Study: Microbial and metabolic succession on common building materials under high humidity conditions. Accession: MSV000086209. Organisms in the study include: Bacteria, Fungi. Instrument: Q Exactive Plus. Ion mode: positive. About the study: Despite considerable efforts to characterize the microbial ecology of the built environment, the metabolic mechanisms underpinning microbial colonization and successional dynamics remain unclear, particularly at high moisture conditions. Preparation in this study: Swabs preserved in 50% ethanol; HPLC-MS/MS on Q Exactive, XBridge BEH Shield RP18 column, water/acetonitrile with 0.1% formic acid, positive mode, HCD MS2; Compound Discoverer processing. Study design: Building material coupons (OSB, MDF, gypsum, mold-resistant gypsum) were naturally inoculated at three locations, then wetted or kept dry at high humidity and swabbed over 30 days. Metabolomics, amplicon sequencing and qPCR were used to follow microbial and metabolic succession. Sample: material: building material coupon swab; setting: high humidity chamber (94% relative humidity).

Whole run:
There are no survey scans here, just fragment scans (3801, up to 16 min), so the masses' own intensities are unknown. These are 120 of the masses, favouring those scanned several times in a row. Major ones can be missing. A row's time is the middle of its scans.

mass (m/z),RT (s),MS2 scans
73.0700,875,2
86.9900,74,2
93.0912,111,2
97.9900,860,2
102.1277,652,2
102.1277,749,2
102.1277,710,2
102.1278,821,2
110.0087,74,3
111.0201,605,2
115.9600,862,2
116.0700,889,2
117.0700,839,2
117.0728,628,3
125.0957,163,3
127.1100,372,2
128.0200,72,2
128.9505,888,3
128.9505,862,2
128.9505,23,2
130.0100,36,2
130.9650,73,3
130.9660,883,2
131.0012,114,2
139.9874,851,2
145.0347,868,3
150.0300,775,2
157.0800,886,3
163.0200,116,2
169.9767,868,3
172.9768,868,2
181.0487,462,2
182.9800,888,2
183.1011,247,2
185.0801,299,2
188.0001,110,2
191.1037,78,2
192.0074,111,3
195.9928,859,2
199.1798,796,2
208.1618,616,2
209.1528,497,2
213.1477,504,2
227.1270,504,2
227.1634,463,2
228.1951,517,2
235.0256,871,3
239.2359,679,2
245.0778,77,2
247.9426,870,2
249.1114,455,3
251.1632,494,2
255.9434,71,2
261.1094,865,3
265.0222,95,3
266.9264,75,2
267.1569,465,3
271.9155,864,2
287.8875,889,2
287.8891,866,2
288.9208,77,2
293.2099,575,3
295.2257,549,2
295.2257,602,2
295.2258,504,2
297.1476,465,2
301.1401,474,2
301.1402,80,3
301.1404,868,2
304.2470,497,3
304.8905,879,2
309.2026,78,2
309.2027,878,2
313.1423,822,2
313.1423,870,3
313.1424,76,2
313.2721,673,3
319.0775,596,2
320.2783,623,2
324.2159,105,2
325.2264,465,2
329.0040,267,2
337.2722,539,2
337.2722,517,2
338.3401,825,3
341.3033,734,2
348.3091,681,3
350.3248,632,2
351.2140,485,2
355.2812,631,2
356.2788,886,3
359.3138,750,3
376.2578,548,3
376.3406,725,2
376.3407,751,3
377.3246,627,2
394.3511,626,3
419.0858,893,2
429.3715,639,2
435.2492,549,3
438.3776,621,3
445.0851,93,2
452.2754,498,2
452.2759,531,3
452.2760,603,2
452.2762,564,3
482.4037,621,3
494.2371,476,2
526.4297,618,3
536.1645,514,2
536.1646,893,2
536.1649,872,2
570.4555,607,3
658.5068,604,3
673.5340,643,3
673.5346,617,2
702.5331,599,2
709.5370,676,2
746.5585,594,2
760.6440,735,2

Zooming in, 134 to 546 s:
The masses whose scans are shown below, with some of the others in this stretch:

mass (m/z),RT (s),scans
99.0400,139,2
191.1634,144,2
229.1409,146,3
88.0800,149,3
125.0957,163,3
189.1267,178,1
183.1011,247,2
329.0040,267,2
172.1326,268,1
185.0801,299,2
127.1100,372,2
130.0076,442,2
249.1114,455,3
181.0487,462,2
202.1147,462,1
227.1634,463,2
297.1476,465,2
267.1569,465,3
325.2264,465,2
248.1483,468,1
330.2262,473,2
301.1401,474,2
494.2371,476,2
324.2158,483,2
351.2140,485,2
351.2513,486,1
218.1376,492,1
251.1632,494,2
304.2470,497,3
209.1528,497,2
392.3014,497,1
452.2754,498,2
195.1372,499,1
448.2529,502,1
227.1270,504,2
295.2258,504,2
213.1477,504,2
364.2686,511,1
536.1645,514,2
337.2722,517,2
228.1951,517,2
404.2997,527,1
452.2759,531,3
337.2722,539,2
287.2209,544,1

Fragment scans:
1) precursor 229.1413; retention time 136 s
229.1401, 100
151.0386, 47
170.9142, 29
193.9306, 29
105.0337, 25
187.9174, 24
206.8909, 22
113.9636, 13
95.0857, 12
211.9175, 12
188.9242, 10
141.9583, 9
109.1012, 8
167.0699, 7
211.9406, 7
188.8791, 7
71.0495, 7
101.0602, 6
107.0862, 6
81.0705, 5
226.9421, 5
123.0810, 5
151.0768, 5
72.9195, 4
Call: Best ion formula, uncertain: C10H22NaO4+.

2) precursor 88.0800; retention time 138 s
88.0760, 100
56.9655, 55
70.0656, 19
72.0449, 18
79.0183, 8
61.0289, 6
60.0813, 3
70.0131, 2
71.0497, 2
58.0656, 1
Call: No annotation.

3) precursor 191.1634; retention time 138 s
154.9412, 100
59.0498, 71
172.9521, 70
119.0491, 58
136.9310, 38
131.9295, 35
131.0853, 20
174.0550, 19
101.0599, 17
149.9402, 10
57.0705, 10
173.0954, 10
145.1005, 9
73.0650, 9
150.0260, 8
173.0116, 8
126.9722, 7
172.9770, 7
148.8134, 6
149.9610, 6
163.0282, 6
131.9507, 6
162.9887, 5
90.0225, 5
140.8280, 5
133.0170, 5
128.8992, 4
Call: Best ion formula, uncertain: C10H23O3+. Some main peaks are unassigned, so the spectrum may be mixed.

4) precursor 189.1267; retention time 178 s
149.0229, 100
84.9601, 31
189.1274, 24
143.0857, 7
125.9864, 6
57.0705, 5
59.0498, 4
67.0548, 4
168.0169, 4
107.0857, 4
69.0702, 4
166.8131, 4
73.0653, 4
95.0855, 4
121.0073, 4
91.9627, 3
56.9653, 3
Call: Low-mass fragments fit 143.0857 C11H11+, 57.0705 C4H9+.

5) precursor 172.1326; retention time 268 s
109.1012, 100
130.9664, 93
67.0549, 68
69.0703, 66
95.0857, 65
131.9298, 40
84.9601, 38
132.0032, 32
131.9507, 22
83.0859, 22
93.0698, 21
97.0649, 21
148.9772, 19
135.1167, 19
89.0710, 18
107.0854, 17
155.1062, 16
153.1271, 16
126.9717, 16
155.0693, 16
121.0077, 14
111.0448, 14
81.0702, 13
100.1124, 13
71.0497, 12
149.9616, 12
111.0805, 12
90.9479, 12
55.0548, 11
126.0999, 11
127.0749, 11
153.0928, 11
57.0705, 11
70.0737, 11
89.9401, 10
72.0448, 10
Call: Composition C9H18NO2+; not identified further. Estimated probability 1.00.
Peaks: 55.0548: C4H7+ | 57.0705: C4H9+ | 67.0549: C5H7+ | 69.0703: C5H9+ | 71.0497: C4H7O+ | 81.0702: C6H9+ (loss of C3H9NO2) | 83.0859: C6H11+ (loss of C3H7NO2) | 93.0698: C7H9+ | 95.0857: C7H11+ (loss of C2H7NO2) | 97.0649: C6H9O+ (loss of C3H9NO) | 107.0854: C8H11+ | 109.1012: C8H13+ (loss of CH5NO2) | 111.0805: C7H11O+ (loss of C2H7NO) | 127.0749: C7H11O2+ (loss of C2H7N) | 155.1062: C9H15O2+ (loss of NH3)

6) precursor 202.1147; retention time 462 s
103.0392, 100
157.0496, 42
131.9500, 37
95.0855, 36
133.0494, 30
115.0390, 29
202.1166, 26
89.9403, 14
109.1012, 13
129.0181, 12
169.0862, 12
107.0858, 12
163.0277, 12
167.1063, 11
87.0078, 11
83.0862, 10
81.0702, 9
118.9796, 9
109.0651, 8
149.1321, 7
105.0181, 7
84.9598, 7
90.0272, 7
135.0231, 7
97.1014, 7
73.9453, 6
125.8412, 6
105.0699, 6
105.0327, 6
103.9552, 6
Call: Best ion formula, uncertain: C10H17O4+. What was isolated is the M+1 isotope of that ion. Estimated probability 0.62.

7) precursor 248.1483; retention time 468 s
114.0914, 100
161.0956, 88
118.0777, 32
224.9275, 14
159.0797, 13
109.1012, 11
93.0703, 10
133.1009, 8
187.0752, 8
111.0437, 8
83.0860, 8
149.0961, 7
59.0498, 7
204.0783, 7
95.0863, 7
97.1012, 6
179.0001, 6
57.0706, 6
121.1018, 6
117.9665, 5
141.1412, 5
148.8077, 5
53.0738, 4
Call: Best ion formula, uncertain: C11H22NO5+. This ion alone may not settle the call. Estimated probability 0.86.
Peaks: 57.0706: C4H9+ | 59.0498: C3H7O+ | 83.0860: C6H11+ | 93.0703: C7H9+ | 95.0863: C7H11+ | 97.1012: C7H13+ | 109.1012: C8H13+ | 111.0437: C6H7O2+ | 118.0777: C9H10+• | 121.1018: C9H13+ | 133.1009: C10H13+ | 149.0961: C10H13O+ | 159.0797: C11H11O+

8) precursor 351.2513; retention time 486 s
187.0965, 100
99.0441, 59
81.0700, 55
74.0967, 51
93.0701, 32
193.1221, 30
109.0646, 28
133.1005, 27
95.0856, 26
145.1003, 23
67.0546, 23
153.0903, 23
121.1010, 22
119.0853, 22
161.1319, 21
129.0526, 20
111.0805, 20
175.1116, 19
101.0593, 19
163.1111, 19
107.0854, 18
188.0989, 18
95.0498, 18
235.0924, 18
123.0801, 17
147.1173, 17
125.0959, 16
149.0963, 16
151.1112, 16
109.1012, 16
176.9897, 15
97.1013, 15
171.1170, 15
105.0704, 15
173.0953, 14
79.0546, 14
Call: Ion C21H35O4+, likely [M+H]+ of C21H34O4; structure open. Estimated probability 0.83.
Peaks: 67.0546: C5H7+ | 79.0546: C6H7+ | 81.0700: C6H9+ | 93.0701: C7H9+ | 95.0498: C6H7O+ | 95.0856: C7H11+ | 97.1013: C7H13+ | 99.0441: C5H7O2+ | 101.0593: C5H9O2+ | 105.0704: C8H9+ | 107.0854: C8H11+ | 109.0646: C7H9O+ | 109.1012: C8H13+ | 111.0805: C7H11O+ | 119.0853: C9H11+ | 121.1010: C9H13+ | 123.0801: C8H11O+ | 125.0959: C8H13O+ | 133.1005: C10H13+ | 145.1003: C11H13+ | 147.1173: C11H15+ | 149.0963: C10H13O+ | 151.1112: C10H15O+ | 153.0903: C9H13O2+ | 161.1319: C12H17+ | 163.1111: C11H15O+ | 171.1170: C13H15+ | 173.0953: C12H13O+ | 175.1116: C12H15O+ | 187.0965: C9H15O4+ | 193.1221: C12H17O2+

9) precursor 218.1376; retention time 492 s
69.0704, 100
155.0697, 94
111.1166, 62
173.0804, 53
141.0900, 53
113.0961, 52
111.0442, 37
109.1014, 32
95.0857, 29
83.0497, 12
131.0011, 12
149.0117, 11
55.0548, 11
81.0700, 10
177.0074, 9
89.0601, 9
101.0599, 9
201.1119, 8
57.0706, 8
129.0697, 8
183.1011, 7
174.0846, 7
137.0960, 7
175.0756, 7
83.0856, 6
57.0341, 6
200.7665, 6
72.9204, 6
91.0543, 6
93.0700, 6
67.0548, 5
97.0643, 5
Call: Ion C10H20NO4+, likely [M+NH4]+ of C10H16O4; structure open. Estimated probability 1.00.
Peaks: 55.0548: C4H7+ | 57.0341: C3H5O+ | 57.0706: C4H9+ | 67.0548: C5H7+ | 69.0704: C5H9+ | 81.0700: C6H9+ | 83.0497: C5H7O+ | 83.0856: C6H11+ | 89.0601: C4H9O2+ | 91.0543: C7H7+ | 93.0700: C7H9+ | 95.0857: C7H11+ | 97.0643: C6H9O+ | 101.0599: C5H9O2+ | 109.1014: C8H13+ | 111.0442: C6H7O2+ | 111.1166: C8H15+ | 113.0961: C7H13O+ | 129.0697: C10H9+ | 137.0960: C9H13O+ | 141.0900: C8H13O2+ (loss of C2H7NO2) | 155.0697: C8H11O3+ | 173.0804: C8H13O4+ (loss of C2H7N) | 183.1011: C10H15O3+ (loss of H2O + NH3) | 201.1119: C10H17O4+ (loss of NH3)
Candidates for C10H16O4 [M+NH4]+, with the chance of each: Camphoric acid, CC1(C(=O)O)CCC(C(=O)O)C1(C)C, p=0.46 | something else, p=0.54

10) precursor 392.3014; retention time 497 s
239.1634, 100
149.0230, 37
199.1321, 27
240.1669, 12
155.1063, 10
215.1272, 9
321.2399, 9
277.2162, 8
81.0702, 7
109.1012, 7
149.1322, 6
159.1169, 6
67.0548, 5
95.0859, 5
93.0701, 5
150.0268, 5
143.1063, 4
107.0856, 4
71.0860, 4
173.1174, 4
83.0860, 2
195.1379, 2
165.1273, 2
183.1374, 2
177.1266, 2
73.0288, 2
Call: Low-mass fragments fit 159.1169 C12H15+, 155.1063 C9H15O2+, 149.1322 C11H17+, 109.1012 C8H13+, 95.0859 C7H11+, 81.0702 C6H9+, 67.0548 C5H7+.

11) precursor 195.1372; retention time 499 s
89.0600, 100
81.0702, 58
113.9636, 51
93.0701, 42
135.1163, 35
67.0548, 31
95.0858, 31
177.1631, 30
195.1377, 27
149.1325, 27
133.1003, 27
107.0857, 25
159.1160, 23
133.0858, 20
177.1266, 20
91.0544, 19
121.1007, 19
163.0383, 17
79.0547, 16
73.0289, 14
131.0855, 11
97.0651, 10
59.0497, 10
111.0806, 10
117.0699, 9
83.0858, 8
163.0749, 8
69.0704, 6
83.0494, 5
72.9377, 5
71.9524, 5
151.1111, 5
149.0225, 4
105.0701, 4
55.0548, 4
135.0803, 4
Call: Composition C12H19O2+; not identified further. Estimated probability 1.00.
Peaks: 59.0497: C3H7O+ | 67.0548: C5H7+ | 69.0704: C5H9+ | 73.0289: C3H5O2+ | 79.0547: C6H7+ | 81.0702: C6H9+ | 83.0494: C5H7O+ | 83.0858: C6H11+ | 91.0544: C7H7+ | 93.0701: C7H9+ | 95.0858: C7H11+ | 97.0651: C6H9O+ (loss of C6H10O) | 105.0701: C8H9+ (loss of C4H10O2) | 107.0857: C8H11+ (loss of C4H8O2) | 111.0806: C7H11O+ (loss of C5H8O) | 117.0699: C9H9+ | 121.1007: C9H13+ (loss of C3H6O2) | 131.0855: C10H11+ | 133.1003: C10H13+ (loss of C2H6O2) | 135.1163: C10H15+ (loss of C2H4O2) | 149.1325: C11H17+ (loss of CH2O2) | 151.1111: C10H15O+ (loss of C2H4O) | 159.1160: C12H15+ (loss of 2 H2O) | 177.1266: C12H17O+ (loss of H2O) | 195.1377: precursor

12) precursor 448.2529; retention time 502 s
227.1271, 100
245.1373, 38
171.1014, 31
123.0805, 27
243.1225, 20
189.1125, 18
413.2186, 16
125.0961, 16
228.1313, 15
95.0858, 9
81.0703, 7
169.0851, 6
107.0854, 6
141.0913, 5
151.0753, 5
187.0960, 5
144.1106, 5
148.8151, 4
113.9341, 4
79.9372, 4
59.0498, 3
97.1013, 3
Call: Ion C21H38NO9+, likely [M+NH4]+ of C21H34O9; structure open. Estimated probability 0.92.
Peaks: 81.0703: C6H9+ | 95.0858: C7H11+ | 107.0854: C8H11+ | 123.0805: C8H11O+ | 125.0961: C8H13O+ | 141.0913: C8H13O2+ | 151.0753: C9H11O2+ | 169.0851: C9H13O3+ | 171.1014: C9H15O3+ | 187.0960: C9H15O4+ | 189.1125: C9H17O4+ | 227.1271: C12H19O4+ | 243.1225: C12H19O5+ | 245.1373: C12H21O5+

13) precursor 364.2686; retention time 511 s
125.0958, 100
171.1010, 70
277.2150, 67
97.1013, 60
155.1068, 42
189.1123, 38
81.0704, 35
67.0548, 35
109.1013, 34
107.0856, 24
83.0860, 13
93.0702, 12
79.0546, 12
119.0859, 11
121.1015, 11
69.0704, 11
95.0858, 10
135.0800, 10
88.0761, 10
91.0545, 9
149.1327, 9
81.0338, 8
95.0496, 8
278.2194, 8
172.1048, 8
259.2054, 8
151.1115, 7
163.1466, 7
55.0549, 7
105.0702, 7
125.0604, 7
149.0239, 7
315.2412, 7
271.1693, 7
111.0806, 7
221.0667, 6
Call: Ion C18H38NO6+, likely [M+NH4]+ of C18H34O6; structure open. Estimated probability 0.93.
Peaks: 55.0549: C4H7+ | 67.0548: C5H7+ | 69.0704: C5H9+ | 79.0546: C6H7+ | 81.0338: C5H5O+ | 81.0704: C6H9+ | 83.0860: C6H11+ | 91.0545: C7H7+ | 93.0702: C7H9+ | 95.0496: C6H7O+ | 95.0858: C7H11+ | 97.1013: C7H13+ | 105.0702: C8H9+ | 107.0856: C8H11+ | 109.1013: C8H13+ | 111.0806: C7H11O+ | 119.0859: C9H11+ | 121.1015: C9H13+ | 125.0604: C7H9O2+ | 125.0958: C8H13O+ | 135.0800: C9H11O+ | 149.1327: C11H17+ | 151.1115: C10H15O+ | 155.1068: C9H15O2+ | 171.1010: C9H15O3+ | 189.1123: C9H17O4+

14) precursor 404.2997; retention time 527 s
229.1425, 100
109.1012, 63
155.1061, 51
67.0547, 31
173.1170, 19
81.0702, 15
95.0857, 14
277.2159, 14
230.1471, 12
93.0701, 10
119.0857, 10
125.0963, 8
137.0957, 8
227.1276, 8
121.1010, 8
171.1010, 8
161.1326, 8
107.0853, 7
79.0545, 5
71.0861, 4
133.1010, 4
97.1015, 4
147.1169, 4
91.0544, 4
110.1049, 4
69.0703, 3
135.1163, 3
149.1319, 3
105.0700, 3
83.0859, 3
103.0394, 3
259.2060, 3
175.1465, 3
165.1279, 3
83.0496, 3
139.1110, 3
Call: Ion C21H42NO6+, likely [M+NH4]+ of C21H38O6; structure open. Estimated probability 0.96.
Peaks: 67.0547: C5H7+ | 71.0861: C5H11+ | 79.0545: C6H7+ | 81.0702: C6H9+ | 93.0701: C7H9+ | 95.0857: C7H11+ | 107.0853: C8H11+ | 109.1012: C8H13+ | 119.0857: C9H11+ | 121.1010: C9H13+ | 125.0963: C8H13O+ | 133.1010: C10H13+ | 137.0957: C9H13O+ | 155.1061: C9H15O2+ | 161.1326: C12H17+ | 171.1010: C9H15O3+ | 173.1170: C9H17O3+ | 229.1425: C12H21O4+ | 277.2159: C18H29O2+

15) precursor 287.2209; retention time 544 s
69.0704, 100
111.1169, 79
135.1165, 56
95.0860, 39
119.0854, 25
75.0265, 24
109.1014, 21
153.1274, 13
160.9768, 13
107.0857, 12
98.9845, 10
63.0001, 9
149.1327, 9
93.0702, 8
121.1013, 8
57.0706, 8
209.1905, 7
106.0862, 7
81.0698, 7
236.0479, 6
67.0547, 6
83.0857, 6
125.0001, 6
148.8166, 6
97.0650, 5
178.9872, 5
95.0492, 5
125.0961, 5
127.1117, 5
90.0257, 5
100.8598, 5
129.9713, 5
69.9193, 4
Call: Ion C16H31O4+, likely [M+H]+ of C16H30O4; structure open. Estimated probability 0.93.
Peaks: 57.0706: C4H9+ | 67.0547: C5H7+ | 69.0704: C5H9+ | 81.0698: C6H9+ | 83.0857: C6H11+ | 93.0702: C7H9+ | 95.0492: C6H7O+ | 95.0860: C7H11+ | 97.0650: C6H9O+ | 107.0857: C8H11+ | 109.1014: C8H13+ | 111.1169: C8H15+ | 119.0854: C9H11+ | 121.1013: C9H13+ | 125.0961: C8H13O+ | 127.1117: C8H15O+ | 135.1165: C10H15+ | 149.1327: C11H17+ | 153.1274: C10H17O+ | 209.1905: C14H25O+ (loss of C2H6O3)

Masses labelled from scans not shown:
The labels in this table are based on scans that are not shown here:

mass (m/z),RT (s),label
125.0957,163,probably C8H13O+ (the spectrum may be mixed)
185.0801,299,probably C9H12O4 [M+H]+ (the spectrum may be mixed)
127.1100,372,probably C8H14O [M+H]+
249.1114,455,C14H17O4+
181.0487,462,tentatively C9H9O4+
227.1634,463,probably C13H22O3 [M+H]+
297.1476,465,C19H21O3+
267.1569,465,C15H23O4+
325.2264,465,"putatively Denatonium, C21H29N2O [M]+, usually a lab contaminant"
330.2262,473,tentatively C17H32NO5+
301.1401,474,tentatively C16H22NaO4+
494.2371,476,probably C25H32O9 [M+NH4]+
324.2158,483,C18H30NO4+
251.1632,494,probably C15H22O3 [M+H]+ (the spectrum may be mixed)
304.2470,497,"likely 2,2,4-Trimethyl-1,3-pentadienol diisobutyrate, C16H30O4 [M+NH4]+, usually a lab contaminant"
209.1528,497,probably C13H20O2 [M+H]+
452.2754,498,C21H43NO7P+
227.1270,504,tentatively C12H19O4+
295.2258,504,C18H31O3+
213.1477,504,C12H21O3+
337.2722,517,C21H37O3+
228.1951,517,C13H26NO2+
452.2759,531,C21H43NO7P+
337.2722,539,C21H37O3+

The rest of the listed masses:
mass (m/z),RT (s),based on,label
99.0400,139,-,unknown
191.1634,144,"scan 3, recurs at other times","tentatively C10H23O3+ (the spectrum may be mixed) (perhaps background, or a peak's tail)"
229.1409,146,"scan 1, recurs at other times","tentatively C10H22NaO4+ (perhaps background, or a peak's tail)"
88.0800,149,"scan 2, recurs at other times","unknown (perhaps background, or a peak's tail)"
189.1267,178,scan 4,unknown
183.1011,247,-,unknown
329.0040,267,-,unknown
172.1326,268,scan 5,C9H18NO2+
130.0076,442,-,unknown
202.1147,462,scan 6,perhaps an isotope peak of C10H17O4+
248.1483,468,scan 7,tentatively C11H22NO5+
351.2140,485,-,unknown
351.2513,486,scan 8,probably C21H34O4 [M+H]+
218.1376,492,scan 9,probably C10H16O4 [M+NH4]+
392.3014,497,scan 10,unknown
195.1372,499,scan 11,C12H19O2+
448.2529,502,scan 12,probably C21H34O9 [M+NH4]+
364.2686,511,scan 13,probably C18H34O6 [M+NH4]+
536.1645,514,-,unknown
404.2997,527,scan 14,probably C21H38O6 [M+NH4]+
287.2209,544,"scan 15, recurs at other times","probably C16H30O4 [M+H]+ (perhaps background, or a peak's tail)"